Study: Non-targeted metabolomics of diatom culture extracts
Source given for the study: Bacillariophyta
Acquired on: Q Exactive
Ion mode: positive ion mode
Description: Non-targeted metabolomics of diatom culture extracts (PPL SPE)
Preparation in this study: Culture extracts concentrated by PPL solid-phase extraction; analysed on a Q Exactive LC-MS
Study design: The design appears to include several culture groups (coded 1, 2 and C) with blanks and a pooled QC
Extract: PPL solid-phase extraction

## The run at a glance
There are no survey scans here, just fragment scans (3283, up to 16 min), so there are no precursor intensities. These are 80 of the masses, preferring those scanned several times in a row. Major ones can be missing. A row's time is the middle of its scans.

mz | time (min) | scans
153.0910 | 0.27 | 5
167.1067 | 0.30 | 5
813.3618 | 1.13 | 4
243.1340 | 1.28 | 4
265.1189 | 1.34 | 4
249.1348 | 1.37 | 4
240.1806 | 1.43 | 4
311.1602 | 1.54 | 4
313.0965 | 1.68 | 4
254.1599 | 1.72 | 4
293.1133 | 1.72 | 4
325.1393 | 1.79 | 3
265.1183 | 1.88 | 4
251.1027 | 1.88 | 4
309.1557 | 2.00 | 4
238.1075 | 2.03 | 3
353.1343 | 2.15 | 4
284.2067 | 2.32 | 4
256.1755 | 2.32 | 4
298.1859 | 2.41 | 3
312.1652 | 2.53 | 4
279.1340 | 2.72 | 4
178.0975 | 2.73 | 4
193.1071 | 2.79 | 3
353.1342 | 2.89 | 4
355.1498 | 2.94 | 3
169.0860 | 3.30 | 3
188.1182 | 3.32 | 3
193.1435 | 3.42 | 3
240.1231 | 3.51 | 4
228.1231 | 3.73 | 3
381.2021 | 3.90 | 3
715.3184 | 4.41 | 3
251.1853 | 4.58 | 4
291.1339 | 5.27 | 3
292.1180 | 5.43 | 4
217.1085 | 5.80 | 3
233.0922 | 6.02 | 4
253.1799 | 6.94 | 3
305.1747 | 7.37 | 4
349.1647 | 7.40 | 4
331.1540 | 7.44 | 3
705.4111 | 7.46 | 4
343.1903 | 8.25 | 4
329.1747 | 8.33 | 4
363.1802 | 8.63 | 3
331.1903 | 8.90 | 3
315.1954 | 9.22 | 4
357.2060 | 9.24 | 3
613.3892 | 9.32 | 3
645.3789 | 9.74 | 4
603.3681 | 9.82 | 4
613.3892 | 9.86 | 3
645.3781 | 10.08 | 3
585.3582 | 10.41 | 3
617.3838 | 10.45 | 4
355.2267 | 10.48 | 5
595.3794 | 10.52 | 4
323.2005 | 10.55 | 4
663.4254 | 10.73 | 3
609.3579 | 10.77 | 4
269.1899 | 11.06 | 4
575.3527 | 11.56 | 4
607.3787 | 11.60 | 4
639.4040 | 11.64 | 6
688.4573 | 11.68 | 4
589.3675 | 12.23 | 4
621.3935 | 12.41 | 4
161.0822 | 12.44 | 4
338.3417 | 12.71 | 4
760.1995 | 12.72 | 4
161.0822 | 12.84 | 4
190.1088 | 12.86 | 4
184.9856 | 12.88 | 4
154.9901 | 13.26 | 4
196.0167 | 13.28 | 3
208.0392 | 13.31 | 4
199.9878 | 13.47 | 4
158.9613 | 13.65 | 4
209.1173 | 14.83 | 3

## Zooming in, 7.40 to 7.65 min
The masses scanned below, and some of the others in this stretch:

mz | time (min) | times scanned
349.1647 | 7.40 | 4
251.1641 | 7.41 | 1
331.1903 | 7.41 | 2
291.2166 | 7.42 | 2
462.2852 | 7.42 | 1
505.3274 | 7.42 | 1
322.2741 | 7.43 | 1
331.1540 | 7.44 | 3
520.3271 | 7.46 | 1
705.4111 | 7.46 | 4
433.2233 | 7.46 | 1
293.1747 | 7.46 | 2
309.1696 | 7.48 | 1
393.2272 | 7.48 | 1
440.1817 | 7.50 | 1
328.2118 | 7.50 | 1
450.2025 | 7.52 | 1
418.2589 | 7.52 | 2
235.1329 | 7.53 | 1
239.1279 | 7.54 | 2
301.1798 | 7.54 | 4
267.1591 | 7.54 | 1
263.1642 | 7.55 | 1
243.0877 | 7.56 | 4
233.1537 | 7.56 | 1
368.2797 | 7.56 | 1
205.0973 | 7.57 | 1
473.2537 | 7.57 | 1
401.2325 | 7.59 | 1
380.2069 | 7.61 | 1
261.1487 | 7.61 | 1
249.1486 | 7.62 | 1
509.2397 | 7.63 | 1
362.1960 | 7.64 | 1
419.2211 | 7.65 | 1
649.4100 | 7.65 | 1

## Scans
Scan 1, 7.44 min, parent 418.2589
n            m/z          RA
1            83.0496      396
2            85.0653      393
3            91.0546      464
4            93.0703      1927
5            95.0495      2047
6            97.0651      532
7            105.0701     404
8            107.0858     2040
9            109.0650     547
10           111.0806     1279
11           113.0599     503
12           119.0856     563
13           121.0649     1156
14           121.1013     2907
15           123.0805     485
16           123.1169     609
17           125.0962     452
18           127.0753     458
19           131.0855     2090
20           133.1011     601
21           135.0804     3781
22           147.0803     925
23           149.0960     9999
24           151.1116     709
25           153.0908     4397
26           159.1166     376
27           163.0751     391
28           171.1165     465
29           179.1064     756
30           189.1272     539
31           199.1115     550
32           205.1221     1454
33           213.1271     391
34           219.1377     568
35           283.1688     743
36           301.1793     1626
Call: Composition C24H36NO5+; not identified further.
Assigned peaks:
  91.0546 C7H7+
  93.0703 C7H9+
  95.0495 C6H7O+
  97.0651 C6H9O+
  105.0701 C8H9+
  107.0858 C8H11+
  109.0650 C7H9O+
  111.0806 C7H11O+
  113.0599 C6H9O2+
  119.0856 C9H11+
  121.0649 C8H9O+
  123.1169 C9H15+
  125.0962 C8H13O+
  127.0753 C7H11O2+
  131.0855 C10H11+
  147.0803 C10H11O+
  151.1116 C10H15O+
  153.0908 C9H13O2+
  171.1165 C13H15+
  179.1064 C11H15O2+
  189.1272 C13H17O+
  199.1115 C14H15O+
  205.1221 C13H17O2+
  219.1377 C14H19O2+
  283.1688 C19H23O2+
  301.1793 C19H25O3+

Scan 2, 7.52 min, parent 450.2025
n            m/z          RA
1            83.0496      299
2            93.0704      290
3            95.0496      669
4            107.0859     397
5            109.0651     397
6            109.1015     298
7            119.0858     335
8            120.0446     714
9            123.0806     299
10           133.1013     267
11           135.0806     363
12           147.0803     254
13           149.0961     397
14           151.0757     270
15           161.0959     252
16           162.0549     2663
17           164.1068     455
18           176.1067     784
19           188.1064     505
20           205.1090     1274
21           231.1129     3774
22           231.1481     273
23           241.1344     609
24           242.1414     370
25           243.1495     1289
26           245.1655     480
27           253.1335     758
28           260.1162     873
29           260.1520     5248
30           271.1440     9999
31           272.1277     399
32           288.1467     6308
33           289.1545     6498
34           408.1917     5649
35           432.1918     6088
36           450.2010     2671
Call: Composition C25H28N3O5+; not identified further.
Assigned peaks:
  95.0496 C6H7O+
  120.0446 C7H6NO+
  162.0549 C9H8NO2+
  164.1068 C10H14NO+
  176.1067 C11H14NO+
  188.1064 C12H14NO+
  205.1090 C12H15NO2+•
  231.1129 C13H15N2O2+
  241.1344 C15H17N2O+
  243.1495 C15H19N2O+
  245.1655 C15H21N2O+
  253.1335 C16H17N2O+
  260.1520 C15H20N2O2+•
  271.1440 C16H19N2O2+
  288.1467 C16H20N2O3+•
  289.1545 C16H21N2O3+
  408.1917 C23H26N3O4+
  432.1918 C25H26N3O4+
  450.2010 C25H28N3O5+ precursor

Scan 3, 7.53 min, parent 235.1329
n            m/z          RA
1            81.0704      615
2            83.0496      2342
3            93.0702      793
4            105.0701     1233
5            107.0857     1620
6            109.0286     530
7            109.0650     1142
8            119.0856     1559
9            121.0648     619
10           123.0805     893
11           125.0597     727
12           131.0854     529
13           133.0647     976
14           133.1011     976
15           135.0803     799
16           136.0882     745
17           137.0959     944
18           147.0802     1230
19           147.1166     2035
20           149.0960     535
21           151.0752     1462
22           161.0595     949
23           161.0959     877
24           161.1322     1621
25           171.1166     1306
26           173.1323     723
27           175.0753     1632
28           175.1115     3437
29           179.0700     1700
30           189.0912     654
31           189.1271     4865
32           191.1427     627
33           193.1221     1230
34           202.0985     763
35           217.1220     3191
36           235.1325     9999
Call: Composition C14H19O3+; not identified further.
Assigned peaks:
  81.0704 C6H9+
  83.0496 C5H7O+
  93.0702 C7H9+
  105.0701 C8H9+
  107.0857 C8H11+
  109.0286 C6H5O2+
  109.0650 C7H9O+
  119.0856 C9H11+
  121.0648 C8H9O+
  125.0597 C7H9O2+
  131.0854 C10H11+
  133.0647 C9H9O+
  136.0882 C9H12O+•
  137.0959 C9H13O+
  147.0802 C10H11O+
  147.1166 C11H15+
  151.0752 C9H11O2+
  161.0595 C10H9O2+
  161.0959 C11H13O+
  161.1322 C12H17+
  171.1166 C13H15+
  173.1323 C13H17+
  175.0753 C11H11O2+
  175.1115 C12H15O+
  179.0700 C10H11O3+
  189.0912 C12H13O2+
  189.1271 C13H17O+
  191.1427 C13H19O+
  193.1221 C12H17O2+
  202.0985 C13H14O2+•
  217.1220 C14H17O2+
  235.1325 C14H19O3+ precursor

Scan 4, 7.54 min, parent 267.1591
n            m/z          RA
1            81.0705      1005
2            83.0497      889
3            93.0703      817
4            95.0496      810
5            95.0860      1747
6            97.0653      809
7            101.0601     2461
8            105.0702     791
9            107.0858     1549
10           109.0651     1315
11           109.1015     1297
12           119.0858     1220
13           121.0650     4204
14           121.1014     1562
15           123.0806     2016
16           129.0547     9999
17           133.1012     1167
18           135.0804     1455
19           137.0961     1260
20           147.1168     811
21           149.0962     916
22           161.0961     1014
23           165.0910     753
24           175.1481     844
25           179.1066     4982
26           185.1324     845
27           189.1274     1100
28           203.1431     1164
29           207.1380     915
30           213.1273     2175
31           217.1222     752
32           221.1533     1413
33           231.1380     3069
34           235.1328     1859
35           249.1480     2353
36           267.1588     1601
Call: Composition C15H23O4+; not identified further.
Assigned peaks:
  81.0705 C6H9+
  83.0497 C5H7O+
  93.0703 C7H9+
  95.0496 C6H7O+
  95.0860 C7H11+
  97.0653 C6H9O+
  101.0601 C5H9O2+
  105.0702 C8H9+
  107.0858 C8H11+
  109.0651 C7H9O+
  109.1015 C8H13+
  119.0858 C9H11+
  121.0650 C8H9O+
  129.0547 C6H9O3+
  137.0961 C9H13O+
  147.1168 C11H15+
  161.0961 C11H13O+
  165.0910 C10H13O2+
  175.1481 C13H19+
  179.1066 C11H15O2+
  185.1324 C14H17+
  189.1274 C13H17O+
  203.1431 C14H19O+
  207.1380 C13H19O2+
  213.1273 C15H17O+
  217.1222 C14H17O2+
  221.1533 C14H21O2+
  231.1380 C15H19O2+
  235.1328 C14H19O3+
  249.1480 C15H21O3+
  267.1588 C15H23O4+ precursor

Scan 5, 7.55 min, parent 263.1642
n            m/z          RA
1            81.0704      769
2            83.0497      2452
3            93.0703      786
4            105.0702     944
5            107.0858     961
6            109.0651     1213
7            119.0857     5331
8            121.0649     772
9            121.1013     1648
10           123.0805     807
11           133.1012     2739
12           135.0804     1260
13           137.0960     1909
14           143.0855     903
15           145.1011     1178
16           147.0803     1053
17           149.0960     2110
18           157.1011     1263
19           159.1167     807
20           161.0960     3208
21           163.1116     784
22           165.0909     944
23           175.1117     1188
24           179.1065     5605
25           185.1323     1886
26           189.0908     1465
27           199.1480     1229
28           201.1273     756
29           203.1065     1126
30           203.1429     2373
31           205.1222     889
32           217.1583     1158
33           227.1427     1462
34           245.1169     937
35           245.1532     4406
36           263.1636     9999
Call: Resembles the [M+H-H2O]+ spectrum of Walleminone (C=C1CC(O)C(O)C(C)C(=O)CC2C1CC2(C)C, m/z 235.1693); the precursor differs by +CO. That gives C16H23O3+. The formula is firmer than the structure.
Assigned peaks:
  81.0704 C6H9+
  83.0497 C5H7O+
  93.0703 C7H9+
  105.0702 C8H9+
  107.0858 C8H11+
  109.0651 C7H9O+
  119.0857 C9H11+
  121.0649 C8H9O+
  137.0960 C9H13O+
  143.0855 C11H11+
  147.0803 C10H11O+
  157.1011 C12H13+
  159.1167 C12H15+
  161.0960 C11H13O+
  163.1116 C11H15O+
  165.0909 C10H13O2+
  175.1117 C12H15O+
  179.1065 C11H15O2+
  189.0908 C12H13O2+
  199.1480 C15H19+
  201.1273 C14H17O+
  203.1065 C13H15O2+
  203.1429 C14H19O+
  205.1222 C13H17O2+
  217.1583 C15H21O+
  227.1427 C16H19O+
  245.1532 C16H21O2+
  263.1636 C16H23O3+ precursor

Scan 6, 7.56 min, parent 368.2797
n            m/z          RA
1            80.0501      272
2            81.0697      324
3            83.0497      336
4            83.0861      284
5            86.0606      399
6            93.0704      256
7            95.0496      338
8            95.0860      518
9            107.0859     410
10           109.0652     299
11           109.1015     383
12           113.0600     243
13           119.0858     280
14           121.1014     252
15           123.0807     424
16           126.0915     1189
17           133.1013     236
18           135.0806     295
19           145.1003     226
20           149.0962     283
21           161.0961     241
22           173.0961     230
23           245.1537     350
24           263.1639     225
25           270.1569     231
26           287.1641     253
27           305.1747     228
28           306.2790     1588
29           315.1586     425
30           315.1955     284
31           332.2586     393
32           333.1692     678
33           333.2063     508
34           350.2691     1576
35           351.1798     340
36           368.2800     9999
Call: Composition C21H38NO4+; not identified further.
Assigned peaks:
  80.0501 C5H6N+
  81.0697 C6H9+
  83.0497 C5H7O+
  83.0861 C6H11+
  86.0606 C4H8NO+
  93.0704 C7H9+
  95.0496 C6H7O+
  95.0860 C7H11+
  107.0859 C8H11+
  109.0652 C7H9O+
  109.1015 C8H13+
  113.0600 C6H9O2+
  119.0858 C9H11+
  126.0915 C7H12NO+
  161.0961 C11H13O+
  173.0961 C12H13O+
  306.2790 C20H36NO+
  332.2586 C21H34NO2+
  350.2691 C21H36NO3+
  368.2800 C21H38NO4+ precursor

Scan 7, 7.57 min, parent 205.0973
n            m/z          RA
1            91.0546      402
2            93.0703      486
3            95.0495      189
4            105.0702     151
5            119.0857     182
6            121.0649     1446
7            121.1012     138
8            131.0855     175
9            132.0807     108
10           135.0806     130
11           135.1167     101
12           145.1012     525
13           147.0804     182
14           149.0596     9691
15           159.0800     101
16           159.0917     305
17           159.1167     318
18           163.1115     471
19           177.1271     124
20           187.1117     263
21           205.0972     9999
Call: Composition C11H13N2O2+; not identified further.
Assigned peaks:
  91.0546 C7H7+
  93.0703 C7H9+
  121.0649 C8H9O+
  149.0596 C9H9O2+
  205.0972 C11H13N2O2+ precursor

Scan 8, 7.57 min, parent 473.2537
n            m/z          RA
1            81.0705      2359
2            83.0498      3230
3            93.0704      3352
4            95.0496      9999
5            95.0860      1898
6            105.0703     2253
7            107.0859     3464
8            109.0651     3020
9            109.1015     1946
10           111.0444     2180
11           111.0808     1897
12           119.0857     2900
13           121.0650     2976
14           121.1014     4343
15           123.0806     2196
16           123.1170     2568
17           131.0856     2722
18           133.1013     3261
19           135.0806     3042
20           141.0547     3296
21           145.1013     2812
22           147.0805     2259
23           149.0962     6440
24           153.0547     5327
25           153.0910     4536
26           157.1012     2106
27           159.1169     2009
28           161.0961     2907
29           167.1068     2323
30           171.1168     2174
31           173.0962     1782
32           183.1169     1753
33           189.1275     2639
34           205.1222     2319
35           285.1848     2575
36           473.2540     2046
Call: Ion C27H37O7+, likely [M+H]+ of C27H36O7; structure open.
Assigned peaks:
  81.0705 C6H9+
  83.0498 C5H7O+
  93.0704 C7H9+
  95.0496 C6H7O+
  95.0860 C7H11+
  105.0703 C8H9+
  107.0859 C8H11+
  109.0651 C7H9O+
  109.1015 C8H13+
  111.0444 C6H7O2+
  111.0808 C7H11O+
  119.0857 C9H11+
  121.0650 C8H9O+
  123.1170 C9H15+
  131.0856 C10H11+
  141.0547 C7H9O3+
  147.0805 C10H11O+
  153.0547 C8H9O3+
  153.0910 C9H13O2+
  157.1012 C12H13+
  159.1169 C12H15+
  161.0961 C11H13O+
  167.1068 C10H15O2+
  171.1168 C13H15+
  173.0962 C12H13O+
  183.1169 C14H15+
  189.1275 C13H17O+
  205.1222 C13H17O2+
  285.1848 C19H25O2+
  473.2540 C27H37O7+ precursor

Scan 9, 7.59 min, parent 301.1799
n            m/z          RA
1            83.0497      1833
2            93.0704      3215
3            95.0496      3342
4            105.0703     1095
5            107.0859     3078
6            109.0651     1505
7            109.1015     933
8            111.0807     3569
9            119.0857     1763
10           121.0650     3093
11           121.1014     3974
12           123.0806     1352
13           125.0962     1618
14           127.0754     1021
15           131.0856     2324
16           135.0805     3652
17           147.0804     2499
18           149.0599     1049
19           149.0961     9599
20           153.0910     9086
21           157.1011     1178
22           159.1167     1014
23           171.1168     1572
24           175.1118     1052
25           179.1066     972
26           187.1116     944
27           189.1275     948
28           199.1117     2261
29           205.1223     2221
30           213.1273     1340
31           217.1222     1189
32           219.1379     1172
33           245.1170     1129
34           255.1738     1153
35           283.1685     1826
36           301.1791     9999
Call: Composition C19H25O3+; not identified further.
Assigned peaks:
  83.0497 C5H7O+
  93.0704 C7H9+
  95.0496 C6H7O+
  105.0703 C8H9+
  107.0859 C8H11+
  109.0651 C7H9O+
  109.1015 C8H13+
  111.0807 C7H11O+
  119.0857 C9H11+
  121.0650 C8H9O+
  125.0962 C8H13O+
  127.0754 C7H11O2+
  131.0856 C10H11+
  147.0804 C10H11O+
  149.0599 C9H9O2+
  153.0910 C9H13O2+
  157.1011 C12H13+
  159.1167 C12H15+
  171.1168 C13H15+
  175.1118 C12H15O+
  179.1066 C11H15O2+
  187.1116 C13H15O+
  189.1275 C13H17O+
  199.1117 C14H15O+
  205.1223 C13H17O2+
  213.1273 C15H17O+
  217.1222 C14H17O2+
  219.1379 C14H19O2+
  245.1170 C15H17O3+
  255.1738 C18H23O+
  301.1791 C19H25O3+ precursor

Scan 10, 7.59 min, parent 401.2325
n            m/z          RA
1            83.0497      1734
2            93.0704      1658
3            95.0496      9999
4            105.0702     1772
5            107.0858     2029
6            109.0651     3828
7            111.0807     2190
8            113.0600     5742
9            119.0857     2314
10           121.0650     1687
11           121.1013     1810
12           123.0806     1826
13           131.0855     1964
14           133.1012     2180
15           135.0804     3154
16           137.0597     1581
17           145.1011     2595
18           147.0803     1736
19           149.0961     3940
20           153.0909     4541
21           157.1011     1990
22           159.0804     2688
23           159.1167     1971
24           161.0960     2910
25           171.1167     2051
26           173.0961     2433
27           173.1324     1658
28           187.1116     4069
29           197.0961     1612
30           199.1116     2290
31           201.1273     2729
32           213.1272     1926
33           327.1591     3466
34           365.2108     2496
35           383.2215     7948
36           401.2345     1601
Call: Composition C24H33O5+; not identified further.
Assigned peaks:
  83.0497 C5H7O+
  93.0704 C7H9+
  95.0496 C6H7O+
  105.0702 C8H9+
  107.0858 C8H11+
  109.0651 C7H9O+
  111.0807 C7H11O+
  113.0600 C6H9O2+
  119.0857 C9H11+
  121.0650 C8H9O+
  131.0855 C10H11+
  137.0597 C8H9O2+
  147.0803 C10H11O+
  153.0909 C9H13O2+
  157.1011 C12H13+
  159.0804 C11H11O+
  159.1167 C12H15+
  161.0960 C11H13O+
  171.1167 C13H15+
  173.0961 C12H13O+
  173.1324 C13H17+
  187.1116 C13H15O+
  197.0961 C14H13O+
  199.1116 C14H15O+
  201.1273 C14H17O+
  213.1272 C15H17O+
  327.1591 C20H23O4+
  365.2108 C24H29O3+
  383.2215 C24H31O4+
  401.2345 C24H33O5+ precursor

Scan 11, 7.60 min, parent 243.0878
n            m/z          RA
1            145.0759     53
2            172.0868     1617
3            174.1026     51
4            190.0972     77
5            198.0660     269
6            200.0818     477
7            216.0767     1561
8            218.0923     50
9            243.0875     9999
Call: Neutral formula C12H10N4O2 ([M+H]+); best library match lumichrome, SMILES Cc1cc2nc3nc(O)nc(O)c3nc2cc1C. (Organoheterocyclic compounds > Pteridines and derivatives).
Assigned peaks:
  172.0868 C10H10N3+
  198.0660 C11H8N3O+
  200.0818 C11H10N3O+
  216.0767 C11H10N3O2+
  243.0875 C12H11N4O2+ precursor

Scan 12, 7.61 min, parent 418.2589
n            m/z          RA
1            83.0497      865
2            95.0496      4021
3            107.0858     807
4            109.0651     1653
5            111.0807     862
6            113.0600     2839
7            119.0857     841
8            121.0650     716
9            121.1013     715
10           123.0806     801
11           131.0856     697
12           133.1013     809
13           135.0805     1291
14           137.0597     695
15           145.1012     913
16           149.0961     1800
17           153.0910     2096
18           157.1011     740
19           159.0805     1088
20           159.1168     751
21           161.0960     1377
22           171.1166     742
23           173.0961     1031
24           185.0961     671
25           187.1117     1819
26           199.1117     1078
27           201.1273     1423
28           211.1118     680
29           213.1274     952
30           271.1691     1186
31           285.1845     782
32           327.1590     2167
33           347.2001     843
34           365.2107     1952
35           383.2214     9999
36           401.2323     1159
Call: Ion C24H36NO5+, likely [M+NH4]+ of C24H32O5; structure open.
Assigned peaks:
  83.0497 C5H7O+
  95.0496 C6H7O+
  107.0858 C8H11+
  109.0651 C7H9O+
  111.0807 C7H11O+
  113.0600 C6H9O2+
  119.0857 C9H11+
  121.0650 C8H9O+
  131.0856 C10H11+
  137.0597 C8H9O2+
  153.0910 C9H13O2+
  157.1011 C12H13+
  159.0805 C11H11O+
  159.1168 C12H15+
  161.0960 C11H13O+
  171.1166 C13H15+
  173.0961 C12H13O+
  185.0961 C13H13O+
  187.1117 C13H15O+
  199.1117 C14H15O+
  201.1273 C14H17O+
  211.1118 C15H15O+
  213.1274 C15H17O+
  271.1691 C18H23O2+
  285.1845 C19H25O2+
  347.2001 C24H27O2+
  365.2107 C24H29O3+
  383.2214 C24H31O4+
  401.2323 C24H33O5+

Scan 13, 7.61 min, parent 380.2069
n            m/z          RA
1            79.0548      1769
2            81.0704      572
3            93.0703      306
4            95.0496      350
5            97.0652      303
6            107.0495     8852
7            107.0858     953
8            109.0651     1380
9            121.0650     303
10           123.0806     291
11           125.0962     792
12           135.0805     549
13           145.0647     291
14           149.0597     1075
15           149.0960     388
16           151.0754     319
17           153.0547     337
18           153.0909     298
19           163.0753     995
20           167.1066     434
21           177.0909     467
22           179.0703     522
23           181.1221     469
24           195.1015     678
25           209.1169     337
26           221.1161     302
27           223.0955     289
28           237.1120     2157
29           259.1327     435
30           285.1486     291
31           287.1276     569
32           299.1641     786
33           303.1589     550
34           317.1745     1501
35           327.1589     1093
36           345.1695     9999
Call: Ion C20H30NO6+, likely [M+NH4]+ of C20H26O6; structure open.
Assigned peaks:
  79.0548 C6H7+
  81.0704 C6H9+
  107.0495 C7H7O+
  107.0858 C8H11+
  109.0651 C7H9O+
  125.0962 C8H13O+
  149.0597 C9H9O2+
  163.0753 C10H11O2+
  167.1066 C10H15O2+
  177.0909 C11H13O2+
  179.0703 C10H11O3+
  181.1221 C11H17O2+
  195.1015 C11H15O3+
  237.1120 C13H17O4+
  259.1327 C16H19O3+
  287.1276 C17H19O4+
  299.1641 C19H23O3+
  303.1589 C18H23O4+
  317.1745 C19H25O4+
  327.1589 C20H23O4+
  345.1695 C20H25O5+

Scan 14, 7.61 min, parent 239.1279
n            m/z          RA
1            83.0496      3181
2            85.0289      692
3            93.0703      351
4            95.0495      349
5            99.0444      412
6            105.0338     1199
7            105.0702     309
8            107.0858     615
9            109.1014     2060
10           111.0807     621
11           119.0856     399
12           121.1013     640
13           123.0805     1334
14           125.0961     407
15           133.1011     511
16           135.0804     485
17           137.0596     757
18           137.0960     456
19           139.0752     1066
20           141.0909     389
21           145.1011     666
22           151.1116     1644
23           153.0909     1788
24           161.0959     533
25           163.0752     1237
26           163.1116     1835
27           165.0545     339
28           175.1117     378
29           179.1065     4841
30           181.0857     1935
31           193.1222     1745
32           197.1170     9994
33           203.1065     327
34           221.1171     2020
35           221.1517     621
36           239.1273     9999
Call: Ion C13H19O4+, likely [M+H]+ of C13H18O4; structure open.
Assigned peaks:
  83.0496 C5H7O+
  85.0289 C4H5O2+
  99.0444 C5H7O2+
  105.0338 C7H5O+
  107.0858 C8H11+
  109.1014 C8H13+
  111.0807 C7H11O+
  125.0961 C8H13O+
  137.0596 C8H9O2+
  137.0960 C9H13O+
  139.0752 C8H11O2+
  151.1116 C10H15O+
  153.0909 C9H13O2+
  161.0959 C11H13O+
  163.0752 C10H11O2+
  163.1116 C11H15O+
  179.1065 C11H15O2+
  181.0857 C10H13O3+
  193.1222 C12H17O2+
  197.1170 C11H17O3+
  221.1171 C13H17O3+
  239.1273 C13H19O4+ precursor

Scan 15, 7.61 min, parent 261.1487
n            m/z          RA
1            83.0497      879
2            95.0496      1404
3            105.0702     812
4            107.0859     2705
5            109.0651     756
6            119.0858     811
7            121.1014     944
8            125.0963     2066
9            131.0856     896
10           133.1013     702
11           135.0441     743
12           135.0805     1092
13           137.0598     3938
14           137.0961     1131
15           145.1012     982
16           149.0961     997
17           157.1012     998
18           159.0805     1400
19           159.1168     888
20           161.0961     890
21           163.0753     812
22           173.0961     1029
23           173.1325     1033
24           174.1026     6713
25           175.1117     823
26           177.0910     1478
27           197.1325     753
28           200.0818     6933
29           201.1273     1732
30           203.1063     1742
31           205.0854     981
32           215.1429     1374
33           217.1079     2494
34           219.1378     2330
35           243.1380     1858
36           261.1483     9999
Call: Ion C16H21O3+, likely [M+H]+ of C16H20O3; structure open.
Assigned peaks:
  83.0497 C5H7O+
  95.0496 C6H7O+
  105.0702 C8H9+
  107.0859 C8H11+
  109.0651 C7H9O+
  119.0858 C9H11+
  125.0963 C8H13O+
  131.0856 C10H11+
  135.0441 C8H7O2+
  137.0598 C8H9O2+
  137.0961 C9H13O+
  157.1012 C12H13+
  159.0805 C11H11O+
  159.1168 C12H15+
  161.0961 C11H13O+
  163.0753 C10H11O2+
  173.0961 C12H13O+
  173.1325 C13H17+
  175.1117 C12H15O+
  177.0910 C11H13O2+
  197.1325 C15H17+
  201.1273 C14H17O+
  203.1063 C13H15O2+
  205.0854 C12H13O3+
  215.1429 C15H19O+
  219.1378 C14H19O2+
  243.1380 C16H19O2+
  261.1483 C16H21O3+ precursor

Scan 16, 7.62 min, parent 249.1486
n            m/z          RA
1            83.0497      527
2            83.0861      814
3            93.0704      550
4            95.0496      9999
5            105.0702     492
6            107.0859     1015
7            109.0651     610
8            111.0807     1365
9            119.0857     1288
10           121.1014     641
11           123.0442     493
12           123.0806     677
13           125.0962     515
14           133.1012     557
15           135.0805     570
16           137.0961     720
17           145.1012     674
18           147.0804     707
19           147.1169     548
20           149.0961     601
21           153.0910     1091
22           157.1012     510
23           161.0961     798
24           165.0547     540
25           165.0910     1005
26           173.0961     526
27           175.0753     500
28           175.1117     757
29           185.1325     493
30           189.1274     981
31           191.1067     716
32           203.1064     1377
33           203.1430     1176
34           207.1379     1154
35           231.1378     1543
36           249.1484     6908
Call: Composition C15H21O3+; not identified further.
Assigned peaks:
  83.0497 C5H7O+
  83.0861 C6H11+
  93.0704 C7H9+
  95.0496 C6H7O+
  105.0702 C8H9+
  107.0859 C8H11+
  109.0651 C7H9O+
  111.0807 C7H11O+
  119.0857 C9H11+
  123.0442 C7H7O2+
  125.0962 C8H13O+
  137.0961 C9H13O+
  147.0804 C10H11O+
  147.1169 C11H15+
  153.0910 C9H13O2+
  157.1012 C12H13+
  161.0961 C11H13O+
  165.0547 C9H9O3+
  165.0910 C10H13O2+
  173.0961 C12H13O+
  175.0753 C11H11O2+
  175.1117 C12H15O+
  185.1325 C14H17+
  189.1274 C13H17O+
  191.1067 C12H15O2+
  203.1064 C13H15O2+
  203.1430 C14H19O+
  207.1379 C13H19O2+
  231.1378 C15H19O2+
  249.1484 C15H21O3+ precursor

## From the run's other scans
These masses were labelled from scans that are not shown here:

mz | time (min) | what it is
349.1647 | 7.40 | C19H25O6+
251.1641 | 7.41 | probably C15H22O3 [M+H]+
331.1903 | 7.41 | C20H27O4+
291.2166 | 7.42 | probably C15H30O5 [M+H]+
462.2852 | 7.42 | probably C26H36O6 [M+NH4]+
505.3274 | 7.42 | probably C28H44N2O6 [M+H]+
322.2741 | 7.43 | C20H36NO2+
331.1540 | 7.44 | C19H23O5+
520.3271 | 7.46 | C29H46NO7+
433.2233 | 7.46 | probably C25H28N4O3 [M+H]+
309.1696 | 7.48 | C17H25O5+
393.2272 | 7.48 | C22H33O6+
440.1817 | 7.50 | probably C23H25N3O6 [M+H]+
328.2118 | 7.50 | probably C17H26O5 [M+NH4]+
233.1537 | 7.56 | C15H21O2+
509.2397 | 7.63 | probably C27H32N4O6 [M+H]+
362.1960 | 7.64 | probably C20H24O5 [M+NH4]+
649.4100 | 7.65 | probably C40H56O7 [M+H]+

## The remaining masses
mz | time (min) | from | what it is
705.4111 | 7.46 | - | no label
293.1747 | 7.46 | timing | probably [M+H-H2O]+ of the molecule that gives 328.2118 (C17H26O5)
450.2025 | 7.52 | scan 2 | C25H28N3O5+
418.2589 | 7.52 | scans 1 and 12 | probably C24H32O5 [M+NH4]+
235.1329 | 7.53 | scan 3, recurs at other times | C14H19O3+ (perhaps background, or a peak's tail)
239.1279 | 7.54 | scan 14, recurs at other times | probably C13H18O4 [M+H]+ (perhaps background, or a peak's tail)
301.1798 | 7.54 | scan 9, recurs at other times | C19H25O3+ (perhaps background, or a peak's tail)
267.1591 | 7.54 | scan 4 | C15H23O4+
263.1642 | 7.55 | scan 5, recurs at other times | C16H23O3+ (perhaps background, or a peak's tail)
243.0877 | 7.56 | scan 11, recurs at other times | putatively lumichrome, C12H10N4O2 [M+H]+ (perhaps background, or a peak's tail)
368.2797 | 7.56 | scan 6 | C21H38NO4+
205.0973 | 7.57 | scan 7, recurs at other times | C11H13N2O2+ (perhaps background, or a peak's tail)
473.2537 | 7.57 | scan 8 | probably C27H36O7 [M+H]+
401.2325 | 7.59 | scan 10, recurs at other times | C24H33O5+ (perhaps background, or a peak's tail)
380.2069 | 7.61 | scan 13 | probably C20H26O6 [M+NH4]+
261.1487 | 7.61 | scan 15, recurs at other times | probably C16H20O3 [M+H]+ (perhaps background, or a peak's tail)
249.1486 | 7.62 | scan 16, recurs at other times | C15H21O3+ (perhaps background, or a peak's tail)
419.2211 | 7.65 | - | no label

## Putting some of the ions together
- At 7.50 min, 2 masses probably come from one molecule, C17H26O5: 328.2118 [M+NH4]+ and 293.1747 [M+H-H2O]+.